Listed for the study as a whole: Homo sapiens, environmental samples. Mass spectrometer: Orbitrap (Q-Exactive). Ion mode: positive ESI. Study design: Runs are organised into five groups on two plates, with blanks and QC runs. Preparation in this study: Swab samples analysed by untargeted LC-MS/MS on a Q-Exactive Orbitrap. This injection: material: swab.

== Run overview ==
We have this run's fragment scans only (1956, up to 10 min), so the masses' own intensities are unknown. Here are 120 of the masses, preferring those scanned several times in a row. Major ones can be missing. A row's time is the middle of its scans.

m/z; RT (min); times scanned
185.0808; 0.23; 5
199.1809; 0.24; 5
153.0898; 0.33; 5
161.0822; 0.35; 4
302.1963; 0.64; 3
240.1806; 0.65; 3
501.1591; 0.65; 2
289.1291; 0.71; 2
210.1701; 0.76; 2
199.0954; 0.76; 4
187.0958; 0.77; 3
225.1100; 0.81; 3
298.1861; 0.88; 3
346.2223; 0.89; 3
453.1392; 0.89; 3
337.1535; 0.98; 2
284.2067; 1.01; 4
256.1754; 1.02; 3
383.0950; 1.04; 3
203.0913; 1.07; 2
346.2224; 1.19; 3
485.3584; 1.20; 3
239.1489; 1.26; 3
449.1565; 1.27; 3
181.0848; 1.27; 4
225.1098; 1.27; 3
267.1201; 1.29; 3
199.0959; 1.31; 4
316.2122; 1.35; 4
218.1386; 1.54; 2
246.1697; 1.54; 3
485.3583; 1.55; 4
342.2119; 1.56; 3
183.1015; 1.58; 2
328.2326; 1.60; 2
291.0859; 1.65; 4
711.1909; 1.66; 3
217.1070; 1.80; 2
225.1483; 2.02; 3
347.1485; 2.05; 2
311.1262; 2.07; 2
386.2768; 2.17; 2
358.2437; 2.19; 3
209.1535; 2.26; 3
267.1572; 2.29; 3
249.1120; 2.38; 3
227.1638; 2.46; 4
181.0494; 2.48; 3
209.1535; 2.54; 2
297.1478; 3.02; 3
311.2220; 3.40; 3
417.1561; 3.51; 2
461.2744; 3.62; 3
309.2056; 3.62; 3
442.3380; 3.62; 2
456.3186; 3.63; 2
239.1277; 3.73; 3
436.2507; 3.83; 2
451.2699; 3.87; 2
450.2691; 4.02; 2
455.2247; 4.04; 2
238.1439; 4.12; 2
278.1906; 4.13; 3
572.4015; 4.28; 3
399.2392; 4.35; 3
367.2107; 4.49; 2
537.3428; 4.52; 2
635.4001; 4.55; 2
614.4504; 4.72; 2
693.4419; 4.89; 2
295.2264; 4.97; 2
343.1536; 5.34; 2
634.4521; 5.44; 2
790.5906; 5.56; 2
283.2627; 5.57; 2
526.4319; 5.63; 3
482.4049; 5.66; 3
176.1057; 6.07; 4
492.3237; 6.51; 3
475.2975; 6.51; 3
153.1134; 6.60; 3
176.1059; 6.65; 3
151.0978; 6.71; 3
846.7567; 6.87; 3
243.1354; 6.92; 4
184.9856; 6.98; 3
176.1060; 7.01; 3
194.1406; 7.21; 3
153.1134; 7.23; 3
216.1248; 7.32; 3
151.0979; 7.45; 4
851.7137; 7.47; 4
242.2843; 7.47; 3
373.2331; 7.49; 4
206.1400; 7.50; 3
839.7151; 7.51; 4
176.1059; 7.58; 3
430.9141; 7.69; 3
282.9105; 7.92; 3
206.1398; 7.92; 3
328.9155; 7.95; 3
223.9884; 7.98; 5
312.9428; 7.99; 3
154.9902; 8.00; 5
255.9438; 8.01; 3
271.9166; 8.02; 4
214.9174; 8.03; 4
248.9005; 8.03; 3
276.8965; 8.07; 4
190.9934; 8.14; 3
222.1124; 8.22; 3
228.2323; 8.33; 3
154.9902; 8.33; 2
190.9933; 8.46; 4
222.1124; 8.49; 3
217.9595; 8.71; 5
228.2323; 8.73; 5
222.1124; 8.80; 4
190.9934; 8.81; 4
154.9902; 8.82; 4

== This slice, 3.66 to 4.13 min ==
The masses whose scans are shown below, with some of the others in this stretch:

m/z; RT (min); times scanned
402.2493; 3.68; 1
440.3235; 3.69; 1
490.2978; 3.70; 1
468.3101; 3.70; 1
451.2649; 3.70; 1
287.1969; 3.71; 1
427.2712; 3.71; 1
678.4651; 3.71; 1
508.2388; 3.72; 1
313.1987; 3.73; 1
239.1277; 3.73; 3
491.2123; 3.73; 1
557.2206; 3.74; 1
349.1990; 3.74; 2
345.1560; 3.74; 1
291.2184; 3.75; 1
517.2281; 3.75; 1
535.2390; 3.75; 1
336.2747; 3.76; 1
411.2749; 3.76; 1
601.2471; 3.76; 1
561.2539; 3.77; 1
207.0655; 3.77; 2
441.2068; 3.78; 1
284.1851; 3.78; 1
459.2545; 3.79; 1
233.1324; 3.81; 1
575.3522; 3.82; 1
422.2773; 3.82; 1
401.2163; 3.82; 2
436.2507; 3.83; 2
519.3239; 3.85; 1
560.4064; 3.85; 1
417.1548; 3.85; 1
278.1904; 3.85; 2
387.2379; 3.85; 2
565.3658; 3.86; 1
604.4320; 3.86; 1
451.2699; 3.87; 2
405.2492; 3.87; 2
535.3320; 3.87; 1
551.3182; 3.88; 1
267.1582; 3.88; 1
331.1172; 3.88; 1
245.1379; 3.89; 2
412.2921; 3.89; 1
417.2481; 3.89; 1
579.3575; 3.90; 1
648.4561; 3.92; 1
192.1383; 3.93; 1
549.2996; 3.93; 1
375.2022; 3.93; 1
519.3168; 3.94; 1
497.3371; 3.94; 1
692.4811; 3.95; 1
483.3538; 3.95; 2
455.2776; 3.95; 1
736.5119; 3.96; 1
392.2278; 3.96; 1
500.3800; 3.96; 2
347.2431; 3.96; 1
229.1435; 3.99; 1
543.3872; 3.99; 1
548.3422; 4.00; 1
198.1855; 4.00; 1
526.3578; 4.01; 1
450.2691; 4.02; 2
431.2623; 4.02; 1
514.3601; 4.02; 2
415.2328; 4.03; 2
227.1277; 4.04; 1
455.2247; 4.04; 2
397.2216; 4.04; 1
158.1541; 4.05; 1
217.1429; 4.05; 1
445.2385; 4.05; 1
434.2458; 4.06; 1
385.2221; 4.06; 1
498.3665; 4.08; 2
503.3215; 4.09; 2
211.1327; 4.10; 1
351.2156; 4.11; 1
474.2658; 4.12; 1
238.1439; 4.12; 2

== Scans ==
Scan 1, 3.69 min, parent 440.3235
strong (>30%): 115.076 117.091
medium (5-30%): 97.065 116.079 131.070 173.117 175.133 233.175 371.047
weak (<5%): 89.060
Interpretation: Ion formula probably C21H46NO8+. A better scan would help confirm this. Confidence 0.67.
Peak assignments:
  89.060: C4H9O2+
  97.065: C6H9O+
  115.076: C6H11O2+
  117.091: C6H13O2+
  131.070: C6H11O3+
  173.117: C9H17O3+
  175.133: C9H19O3+
  233.175: C12H25O4+

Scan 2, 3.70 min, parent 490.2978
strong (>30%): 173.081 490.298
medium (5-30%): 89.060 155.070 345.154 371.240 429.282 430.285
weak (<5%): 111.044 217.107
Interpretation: Formula candidates: C22H45NNaO9+ 0.14. Small ions: 111.044 C6H7O2+, 89.060 C4H9O2+.

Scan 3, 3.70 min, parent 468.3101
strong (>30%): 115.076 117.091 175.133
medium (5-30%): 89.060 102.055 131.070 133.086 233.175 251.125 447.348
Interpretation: Small ions: 131.070 C6H11O3+, 117.091 C6H13O2+, 115.076 C6H11O2+, 102.055 C4H8NO2+, 89.060 C4H9O2+. Often a marker: 89.060 (polyethylene glycol unit); isomers are possible.

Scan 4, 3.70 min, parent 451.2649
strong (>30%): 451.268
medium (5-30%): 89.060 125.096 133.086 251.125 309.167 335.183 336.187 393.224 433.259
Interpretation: Small ions: 125.096 C8H13O+, 89.060 C4H9O2+. Often a marker: 89.060 (polyethylene glycol unit); isomers are possible.

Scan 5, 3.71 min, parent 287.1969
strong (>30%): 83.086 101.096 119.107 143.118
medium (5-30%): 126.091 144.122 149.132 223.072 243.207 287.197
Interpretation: Likely formula C14H26N2O4 ([M+H]+, ion C14H27N2O4+). Confidence 0.71.
Peak assignments:
  83.086: C6H11+
  101.096: C6H13O+
  119.107: C6H15O2+
  126.091: C7H12NO+
  143.118: C7H15N2O+
  149.132: C11H17+
  243.207: C13H27N2O2+ loss of CO2
  287.197: C14H27N2O4+ (precursor)

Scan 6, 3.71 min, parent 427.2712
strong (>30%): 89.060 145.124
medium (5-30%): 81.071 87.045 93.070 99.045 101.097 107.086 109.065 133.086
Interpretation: Small ions: 109.065 C7H9O+, 107.086 C8H11+, 101.097 C6H13O+, 99.045 C5H7O2+, 93.070 C7H9+, 89.060 C4H9O2+, 87.045 C4H7O2+, 81.071 C6H9+. Often a marker: 89.060 (polyethylene glycol unit); isomers are possible.

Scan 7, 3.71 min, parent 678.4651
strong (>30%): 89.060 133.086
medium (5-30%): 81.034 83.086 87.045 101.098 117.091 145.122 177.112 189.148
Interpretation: Ion formula probably C31H68NO14+. A better scan would help confirm this. Confidence 0.66.
Peak assignments:
  81.034: C5H5O+
  83.086: C6H11+
  87.045: C4H7O2+
  89.060: C4H9O2+
  117.091: C6H13O2+
  145.122: C8H17O2+
  177.112: C8H17O4+
  189.148: C10H21O3+

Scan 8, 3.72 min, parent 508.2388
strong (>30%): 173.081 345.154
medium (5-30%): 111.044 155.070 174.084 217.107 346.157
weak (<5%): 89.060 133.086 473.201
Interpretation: Likely formula C22H34O12 ([M+NH4]+, ion C22H38NO12+). Confidence 0.89. Likely class: Carboxylic acids and derivatives.
Candidates for C22H34O12 [M+NH4]+, with the chance of each:
  O=C(O)CCCCC(=O)OCCOC(=O)CCCCC(=O)OCCOC(=O)CCCCC(=O)O (in silico): 19%
  bis[2-[2-(4-oxobutanoyloxy)ethoxy]ethyl] hexanedioate, O=CCCC(=O)OCCOCCOC(=O)CCCCC(=O)OCCOCCOC(=O)CCC=O: 3%
  something else: 78%
Peak assignments:
  89.060: C4H9O2+
  111.044: C6H7O2+
  155.070: C8H11O3+
  173.081: C8H13O4+
  217.107: C10H17O5+
  345.154: C16H25O8+

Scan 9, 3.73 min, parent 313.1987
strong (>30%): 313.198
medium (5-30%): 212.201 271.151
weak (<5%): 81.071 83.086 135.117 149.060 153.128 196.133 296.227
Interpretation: Likely formula C15H30O5 ([M+Na]+, ion C15H30NaO5+). This ion alone may not settle the call. Confidence 0.72.
Peak assignments:
  81.071: C6H9+
  83.086: C6H11+
  135.117: C10H15+
  153.128: C10H17O+
  271.151: C12H24NaO5+ loss of C3H6
  313.198: C15H30NaO5+ (precursor)

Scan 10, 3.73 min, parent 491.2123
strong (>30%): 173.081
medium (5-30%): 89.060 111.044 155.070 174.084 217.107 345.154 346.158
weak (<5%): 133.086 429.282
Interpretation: Comes out with scan 8, and the two masses fit one molecule, C22H34O12, as [M+NH4]+ there and [M+H]+ here. The ion is then C22H35O12+.
Candidates for C22H34O12 [M+H]+, with the chance of each:
  O=C(O)CCCCC(=O)OCCOC(=O)CCCCC(=O)OCCOC(=O)CCCCC(=O)O (in silico): 19%
  something else: 81%
Peak assignments:
  89.060: C4H9O2+
  111.044: C6H7O2+
  155.070: C8H11O3+
  173.081: C8H13O4+
  217.107: C10H17O5+
  345.154: C16H25O8+

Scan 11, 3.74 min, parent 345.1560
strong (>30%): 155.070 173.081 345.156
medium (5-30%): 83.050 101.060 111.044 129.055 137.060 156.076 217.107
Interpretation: Ion formula probably C16H25O8+. Confidence 0.73.
Peak assignments:
  83.050: C5H7O+
  101.060: C5H9O2+
  111.044: C6H7O2+
  129.055: C6H9O3+
  137.060: C8H9O2+
  155.070: C8H11O3+
  173.081: C8H13O4+
  217.107: C10H17O5+
  345.156: C16H25O8+ (precursor)

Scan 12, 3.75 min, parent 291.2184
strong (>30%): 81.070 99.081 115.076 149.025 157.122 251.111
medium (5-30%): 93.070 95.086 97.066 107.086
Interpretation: Small ions: 115.076 C6H11O2+, 99.081 C6H11O+, 81.070 C6H9+.

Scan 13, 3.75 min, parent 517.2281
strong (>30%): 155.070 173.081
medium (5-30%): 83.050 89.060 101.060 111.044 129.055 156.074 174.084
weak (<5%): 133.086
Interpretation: Likely formula C24H36O12 ([M+H]+, ion C24H37O12+). Confidence 0.81.
Candidates for C24H36O12 [M+H]+, with the chance of each:
  O=C1CCCCC(=O)OCCOC(=O)CCCCC(=O)OCCOC(=O)CCCCC(=O)OCCO1 (in silico): 20%
  something else: 80%
Peak assignments:
  83.050: C5H7O+
  89.060: C4H9O2+
  101.060: C5H9O2+
  111.044: C6H7O2+
  129.055: C6H9O3+
  155.070: C8H11O3+
  173.081: C8H13O4+

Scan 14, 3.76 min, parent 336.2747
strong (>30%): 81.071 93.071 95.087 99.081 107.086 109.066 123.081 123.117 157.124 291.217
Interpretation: Neutral losses: C2H7N to 291.217. Small ions: 123.117 C9H15+, 123.081 C8H11O+, 107.086 C8H11+, 99.081 C6H11O+, 81.071 C6H9+.

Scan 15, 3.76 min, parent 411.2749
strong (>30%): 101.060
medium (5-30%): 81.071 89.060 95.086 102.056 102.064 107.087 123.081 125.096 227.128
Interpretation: Small ions: 125.096 C8H13O+, 123.081 C8H11O+, 101.060 C5H9O2+, 95.086 C7H11+, 89.060 C4H9O2+, 81.071 C6H9+.

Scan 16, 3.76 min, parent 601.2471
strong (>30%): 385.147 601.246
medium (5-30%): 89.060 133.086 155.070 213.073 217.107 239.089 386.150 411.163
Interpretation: Likely formula C26H42O14 ([M+Na]+, ion C26H42NaO14+). Confidence 0.84.
Peak assignments:
  89.060: C4H9O2+
  155.070: C8H11O3+
  213.073: C8H14NaO5+
  217.107: C10H17O5+
  239.089: C10H16NaO5+
  385.147: C16H26NaO9+
  411.163: C18H28NaO9+
  601.246: C26H42NaO14+ (precursor)

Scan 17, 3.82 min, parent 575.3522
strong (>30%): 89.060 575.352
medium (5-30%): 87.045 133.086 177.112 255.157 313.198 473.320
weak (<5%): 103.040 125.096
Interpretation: Small ions: 125.096 C8H13O+, 103.040 C4H7O3+, 89.060 C4H9O2+, 87.045 C4H7O2+. Often a marker: 89.060 (polyethylene glycol unit); isomers are possible.

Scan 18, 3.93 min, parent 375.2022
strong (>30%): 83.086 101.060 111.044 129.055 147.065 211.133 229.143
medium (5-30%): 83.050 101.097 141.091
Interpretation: Likely formula C18H30O8 ([M+H]+, ion C18H31O8+). Confidence 0.82.
Candidates for C18H30O8 [M+H]+, with the chance of each:
  6-[6-(5-carboxypentanoyloxy)hexoxy]-6-oxohexanoic acid, O=C(O)CCCCC(=O)OCCCCCCOC(=O)CCCCC(=O)O: 10%
  something else: 90%
Peak assignments:
  83.050: C5H7O+
  83.086: C6H11+
  101.060: C5H9O2+
  101.097: C6H13O+
  111.044: C6H7O2+
  129.055: C6H9O3+
  141.091: C8H13O2+
  147.065: C6H11O4+
  211.133: C12H19O3+
  229.143: C12H21O4+

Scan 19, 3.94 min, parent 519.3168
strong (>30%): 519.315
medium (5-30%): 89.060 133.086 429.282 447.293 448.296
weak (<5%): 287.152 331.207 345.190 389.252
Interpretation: Small ions: 89.060 C4H9O2+. Often a marker: 89.060 (polyethylene glycol unit); isomers are possible.

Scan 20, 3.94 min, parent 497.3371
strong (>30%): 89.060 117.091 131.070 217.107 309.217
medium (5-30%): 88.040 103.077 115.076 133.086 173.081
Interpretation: Small ions: 131.070 C6H11O3+, 117.091 C6H13O2+, 115.076 C6H11O2+, 89.060 C4H9O2+, 88.040 C3H6NO2+. Often a marker: 89.060 (polyethylene glycol unit); isomers are possible.

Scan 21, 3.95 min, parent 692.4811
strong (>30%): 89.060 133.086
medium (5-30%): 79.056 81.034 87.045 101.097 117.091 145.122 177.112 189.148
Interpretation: Likely formula C32H66O14 ([M+NH4]+, ion C32H70NO14+). Confidence 0.76.
Peak assignments:
  81.034: C5H5O+
  87.045: C4H7O2+
  89.060: C4H9O2+
  101.097: C6H13O+
  117.091: C6H13O2+
  145.122: C8H17O2+
  177.112: C8H17O4+
  189.148: C10H21O3+

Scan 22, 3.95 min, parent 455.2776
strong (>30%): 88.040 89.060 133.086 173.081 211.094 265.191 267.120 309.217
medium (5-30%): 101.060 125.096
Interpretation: Small ions: 125.096 C8H13O+, 101.060 C5H9O2+, 89.060 C4H9O2+, 88.040 C3H6NO2+. Often a marker: 89.060 (polyethylene glycol unit); isomers are possible.

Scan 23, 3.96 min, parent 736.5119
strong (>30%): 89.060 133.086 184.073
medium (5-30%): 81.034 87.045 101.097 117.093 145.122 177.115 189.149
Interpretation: Formula candidates: C38H75NO10P+ 0.70. If right, neutral C38H74NO10P, [M+H]+. Under C38H75NO10P+: assigned product ions: 189.149 C10H21O3+, 184.073 C5H15NO4P+, 145.122 C8H17O2+, 101.097 C6H13O+, 87.045 C4H7O2+, 81.034 C5H5O+.

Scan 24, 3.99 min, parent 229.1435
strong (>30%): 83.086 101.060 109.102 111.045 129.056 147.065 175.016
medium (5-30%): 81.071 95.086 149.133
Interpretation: Likely formula C12H20O4 ([M+H]+, ion C12H21O4+). Confidence 0.84.
Candidates for C12H20O4 [M+H]+, with the chance of each:
  1,8-dioxacyclotetradecane-2,7-dione, O=C1CCCCC(=O)OCCCCCCO1: 10%
  2-pentyl-1,3-dioxonane-4,9-dione, CCCCCC1OC(=O)CCCCC(=O)O1: 7%
  something else: 83%
Peak assignments:
  81.071: C6H9+
  83.086: C6H11+
  95.086: C7H11+
  101.060: C5H9O2+
  109.102: C8H13+
  111.045: C6H7O2+
  147.065: C6H11O4+ loss of C6H10
  149.133: C11H17+ loss of CH4O4

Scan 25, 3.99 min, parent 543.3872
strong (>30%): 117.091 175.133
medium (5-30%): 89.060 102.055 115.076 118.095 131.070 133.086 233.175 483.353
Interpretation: Small ions: 131.070 C6H11O3+, 117.091 C6H13O2+, 115.076 C6H11O2+, 102.055 C4H8NO2+, 89.060 C4H9O2+. Often a marker: 89.060 (polyethylene glycol unit); isomers are possible.

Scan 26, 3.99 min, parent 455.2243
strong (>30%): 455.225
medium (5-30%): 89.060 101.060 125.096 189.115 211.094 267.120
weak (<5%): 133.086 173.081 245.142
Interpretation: Ion formula probably C21H36NaO9+. This ion alone may not settle the call. Confidence 0.52.
Peak assignments:
  89.060: C4H9O2+
  101.060: C5H9O2+
  125.096: C8H13O+
  173.081: C8H13O4+
  211.094: C9H16NaO4+
  267.120: C12H20NaO5+
  455.225: C21H36NaO9+ (precursor)

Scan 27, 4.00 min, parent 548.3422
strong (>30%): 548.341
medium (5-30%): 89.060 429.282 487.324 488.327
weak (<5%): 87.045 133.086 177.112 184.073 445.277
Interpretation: Small ions: 89.060 C4H9O2+, 87.045 C4H7O2+. Often a marker: 89.060 (polyethylene glycol unit); isomers are possible.

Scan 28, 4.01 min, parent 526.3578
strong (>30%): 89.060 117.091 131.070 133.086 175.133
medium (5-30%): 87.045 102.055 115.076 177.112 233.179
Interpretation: Ion formula probably C25H52NO10+. This ion alone may not settle the call. Confidence 0.55.
Peak assignments:
  87.045: C4H7O2+
  89.060: C4H9O2+
  102.055: C4H8NO2+
  115.076: C6H11O2+
  117.091: C6H13O2+
  131.070: C6H11O3+
  175.133: C9H19O3+
  177.112: C8H17O4+
  233.179: C15H23NO+•

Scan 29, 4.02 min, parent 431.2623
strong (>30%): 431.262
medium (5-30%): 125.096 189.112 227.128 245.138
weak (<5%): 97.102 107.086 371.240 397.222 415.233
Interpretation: Formula candidates: C22H39O8+ 0.22. Small ions: 125.096 C8H13O+, 107.086 C8H11+, 97.102 C7H13+.

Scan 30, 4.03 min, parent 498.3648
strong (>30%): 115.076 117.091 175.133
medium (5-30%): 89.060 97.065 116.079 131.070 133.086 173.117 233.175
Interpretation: Likely formula C24H48O9 ([M+NH4]+, ion C24H52NO9+). Confidence 0.76.
Peak assignments:
  89.060: C4H9O2+
  97.065: C6H9O+
  115.076: C6H11O2+
  117.091: C6H13O2+
  131.070: C6H11O3+
  173.117: C9H17O3+
  175.133: C9H19O3+
  233.175: C12H25O4+

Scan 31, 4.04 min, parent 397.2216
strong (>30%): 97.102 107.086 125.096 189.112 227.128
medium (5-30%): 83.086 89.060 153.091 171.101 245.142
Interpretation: Formula candidates: C21H33O7+ 0.80. If right, neutral C21H32O7, [M+H]+. Under C21H33O7+: fragments: 227.128 C12H19O4+, 189.112 C9H17O4+, 171.101 C9H15O3+, 153.091 C9H13O2+, 125.096 C8H13O+, 107.086 C8H11+, 97.102 C7H13+, 89.060 C4H9O2+, 83.086 C6H11+.

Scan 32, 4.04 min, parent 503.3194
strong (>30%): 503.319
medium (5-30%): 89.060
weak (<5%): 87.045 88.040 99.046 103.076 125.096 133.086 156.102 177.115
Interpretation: Appears at about the same time as scan 30, and the two masses fit one molecule, C24H48O9, as [M+NH4]+ there and [M+Na]+ here. That would make the ion C24H48NaO9+.
Peak assignments:
  87.045: C4H7O2+
  89.060: C4H9O2+
  103.076: C5H11O2+
  125.096: C8H13O+
  503.319: C24H48NaO9+ (precursor)

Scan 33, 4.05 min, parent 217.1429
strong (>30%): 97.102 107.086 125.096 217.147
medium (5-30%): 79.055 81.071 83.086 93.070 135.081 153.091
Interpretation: Tentatively the lipid MG 8:0;O (C11H22O5, [M+H-H2O]+). Confidence 0.67.
Peak assignments:
  79.055: C6H7+
  81.071: C6H9+
  83.086: C6H11+
  93.070: C7H9+
  97.102: C7H13+
  107.086: C8H11+
  125.096: C8H13O+ loss of C3H8O3
  135.081: C9H11O+
  153.091: C9H13O2+

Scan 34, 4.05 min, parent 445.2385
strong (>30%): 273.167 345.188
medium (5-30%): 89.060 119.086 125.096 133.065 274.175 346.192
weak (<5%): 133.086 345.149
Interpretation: Small ions: 125.096 C8H13O+, 119.086 C9H11+, 89.060 C4H9O2+.

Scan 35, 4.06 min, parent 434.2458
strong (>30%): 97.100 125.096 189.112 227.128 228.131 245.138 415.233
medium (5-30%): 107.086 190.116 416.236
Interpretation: Ion formula probably C21H37O9+.

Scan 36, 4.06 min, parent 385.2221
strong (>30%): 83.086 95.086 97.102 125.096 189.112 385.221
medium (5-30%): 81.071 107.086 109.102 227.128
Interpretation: Ion formula probably C20H33O7+. This ion alone may not settle the call. Confidence 0.88.
Peak assignments:
  81.071: C6H9+
  83.086: C6H11+
  95.086: C7H11+
  97.102: C7H13+
  107.086: C8H11+
  109.102: C8H13+
  125.096: C8H13O+
  189.112: C9H17O4+
  227.128: C12H19O4+
  385.221: C20H33O7+ (precursor)

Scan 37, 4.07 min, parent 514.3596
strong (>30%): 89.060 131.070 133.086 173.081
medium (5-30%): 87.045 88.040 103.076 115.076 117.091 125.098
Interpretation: The ion is C24H52NO10+. A better scan would help confirm this. Confidence 0.93.
Peak assignments:
  87.045: C4H7O2+
  89.060: C4H9O2+
  103.076: C5H11O2+
  115.076: C6H11O2+
  117.091: C6H13O2+
  131.070: C6H11O3+
  173.081: C8H13O4+

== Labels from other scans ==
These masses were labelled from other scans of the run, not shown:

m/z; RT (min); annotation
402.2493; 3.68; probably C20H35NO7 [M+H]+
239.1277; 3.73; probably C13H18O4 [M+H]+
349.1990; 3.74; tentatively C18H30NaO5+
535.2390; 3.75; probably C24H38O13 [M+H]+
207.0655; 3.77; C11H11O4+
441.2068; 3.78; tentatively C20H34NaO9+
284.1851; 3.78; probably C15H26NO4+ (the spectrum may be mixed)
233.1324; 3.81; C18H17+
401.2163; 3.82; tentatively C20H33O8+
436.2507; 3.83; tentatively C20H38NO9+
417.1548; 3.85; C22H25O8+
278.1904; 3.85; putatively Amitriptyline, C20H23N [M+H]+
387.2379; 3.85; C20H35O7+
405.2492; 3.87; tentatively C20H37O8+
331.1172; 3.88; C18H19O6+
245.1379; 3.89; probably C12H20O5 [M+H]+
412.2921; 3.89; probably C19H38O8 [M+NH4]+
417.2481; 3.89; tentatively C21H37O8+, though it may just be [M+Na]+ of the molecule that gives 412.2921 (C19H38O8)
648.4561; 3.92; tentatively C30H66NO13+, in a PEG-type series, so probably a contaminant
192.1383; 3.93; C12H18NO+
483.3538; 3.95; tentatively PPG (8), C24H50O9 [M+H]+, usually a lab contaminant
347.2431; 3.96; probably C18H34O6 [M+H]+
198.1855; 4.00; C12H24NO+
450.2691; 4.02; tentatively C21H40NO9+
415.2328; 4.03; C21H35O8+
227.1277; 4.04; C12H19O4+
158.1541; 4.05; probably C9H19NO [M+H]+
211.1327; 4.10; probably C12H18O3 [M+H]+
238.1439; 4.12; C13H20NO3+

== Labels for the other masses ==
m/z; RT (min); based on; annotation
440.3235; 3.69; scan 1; tentatively C21H46NO8+
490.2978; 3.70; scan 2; unassigned
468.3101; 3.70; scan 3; unassigned
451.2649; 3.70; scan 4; unassigned
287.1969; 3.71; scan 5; probably C14H26N2O4 [M+H]+
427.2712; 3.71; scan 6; unassigned
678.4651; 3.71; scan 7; tentatively C31H68NO14+
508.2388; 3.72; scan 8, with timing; probably [M+NH4]+ of the molecule that gives 491.2123 (C22H34O12)
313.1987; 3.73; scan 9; probably C15H30O5 [M+Na]+
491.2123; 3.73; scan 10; probably C22H34O12 [M+H]+
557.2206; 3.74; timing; probably [M+Na]+ of the molecule that gives 535.2390 (C24H38O13)
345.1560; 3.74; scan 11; tentatively C16H25O8+
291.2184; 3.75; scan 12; unassigned
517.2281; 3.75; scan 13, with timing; probably [M+H-H2O]+ of the molecule that gives 535.2390 (C24H38O13)
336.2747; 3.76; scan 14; unassigned
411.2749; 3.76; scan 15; unassigned
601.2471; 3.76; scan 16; probably C26H42O14 [M+Na]+
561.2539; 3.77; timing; probably [M+H-H2O]+ of the molecule that gives 601.2471 (C26H42O14)
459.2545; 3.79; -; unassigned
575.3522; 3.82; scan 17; unassigned
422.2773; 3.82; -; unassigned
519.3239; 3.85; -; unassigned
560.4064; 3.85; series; likely a PEG-type polymer or detergent, one of a series with steps of C2H4O
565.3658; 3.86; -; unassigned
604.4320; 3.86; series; likely a PEG-type polymer or detergent, one of a series with steps of C2H4O
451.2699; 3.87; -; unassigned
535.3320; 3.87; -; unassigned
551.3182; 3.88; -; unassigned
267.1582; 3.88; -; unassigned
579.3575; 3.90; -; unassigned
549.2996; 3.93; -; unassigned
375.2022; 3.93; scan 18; probably C18H30O8 [M+H]+
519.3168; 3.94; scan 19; unassigned
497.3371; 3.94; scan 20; unassigned
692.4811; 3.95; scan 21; probably C32H66O14 [M+NH4]+, in a PEG-type series, so probably a contaminant
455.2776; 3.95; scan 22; unassigned
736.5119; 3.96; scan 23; unassigned
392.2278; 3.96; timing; probably [M+NH4]+ of the molecule that gives 375.2022 (C18H30O8)
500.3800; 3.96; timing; probably [M+NH4]+ of the molecule that gives 483.3538 (tentatively PPG (8)), usually a lab contaminant
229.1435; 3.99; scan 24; probably C12H20O4 [M+H]+
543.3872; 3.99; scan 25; unassigned
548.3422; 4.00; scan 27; unassigned
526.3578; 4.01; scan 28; tentatively C25H52NO10+
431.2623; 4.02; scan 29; unassigned
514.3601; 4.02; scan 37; probably C24H52NO10+
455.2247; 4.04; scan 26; tentatively C21H36NaO9+
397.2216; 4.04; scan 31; unassigned
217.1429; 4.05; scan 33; tentatively MG 8:0;O, C11H22O5 [M+H-H2O]+
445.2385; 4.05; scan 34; unassigned
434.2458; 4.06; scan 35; perhaps an isotope peak of C21H37O9+
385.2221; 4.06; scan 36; tentatively C20H33O7+
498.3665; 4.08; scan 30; probably C24H48O9 [M+NH4]+
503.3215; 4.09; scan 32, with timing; probably [M+Na]+ of the molecule that gives 498.3665 (C24H48O9)
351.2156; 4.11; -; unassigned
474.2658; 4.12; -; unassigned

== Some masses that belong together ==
- At 3.73 min, 2 masses probably come from one molecule, C22H34O12: 491.2123 [M+H]+ and 508.2388 [M+NH4]+.
- At 3.75 min, 3 masses probably come from one molecule, C24H38O13: 535.2390 [M+H]+, 557.2206 [M+Na]+ and 517.2281 [M+H-H2O]+.
- At 3.76 min, 2 masses probably come from one molecule, C26H42O14: 601.2471 [M+Na]+ and 561.2539 [M+H-H2O]+.
- At 3.93 min, 2 masses probably come from one molecule, C18H30O8: 375.2022 [M+H]+ and 392.2278 [M+NH4]+.
- At 3.95 min, 2 masses probably come from one molecule, tentatively PPG (8) (C24H50O9), usually a lab contaminant: 483.3538 [M+H]+ and 500.3800 [M+NH4]+.
- At 4.08 min, 2 masses probably come from one molecule, C24H48O9: 498.3665 [M+NH4]+ and 503.3215 [M+Na]+.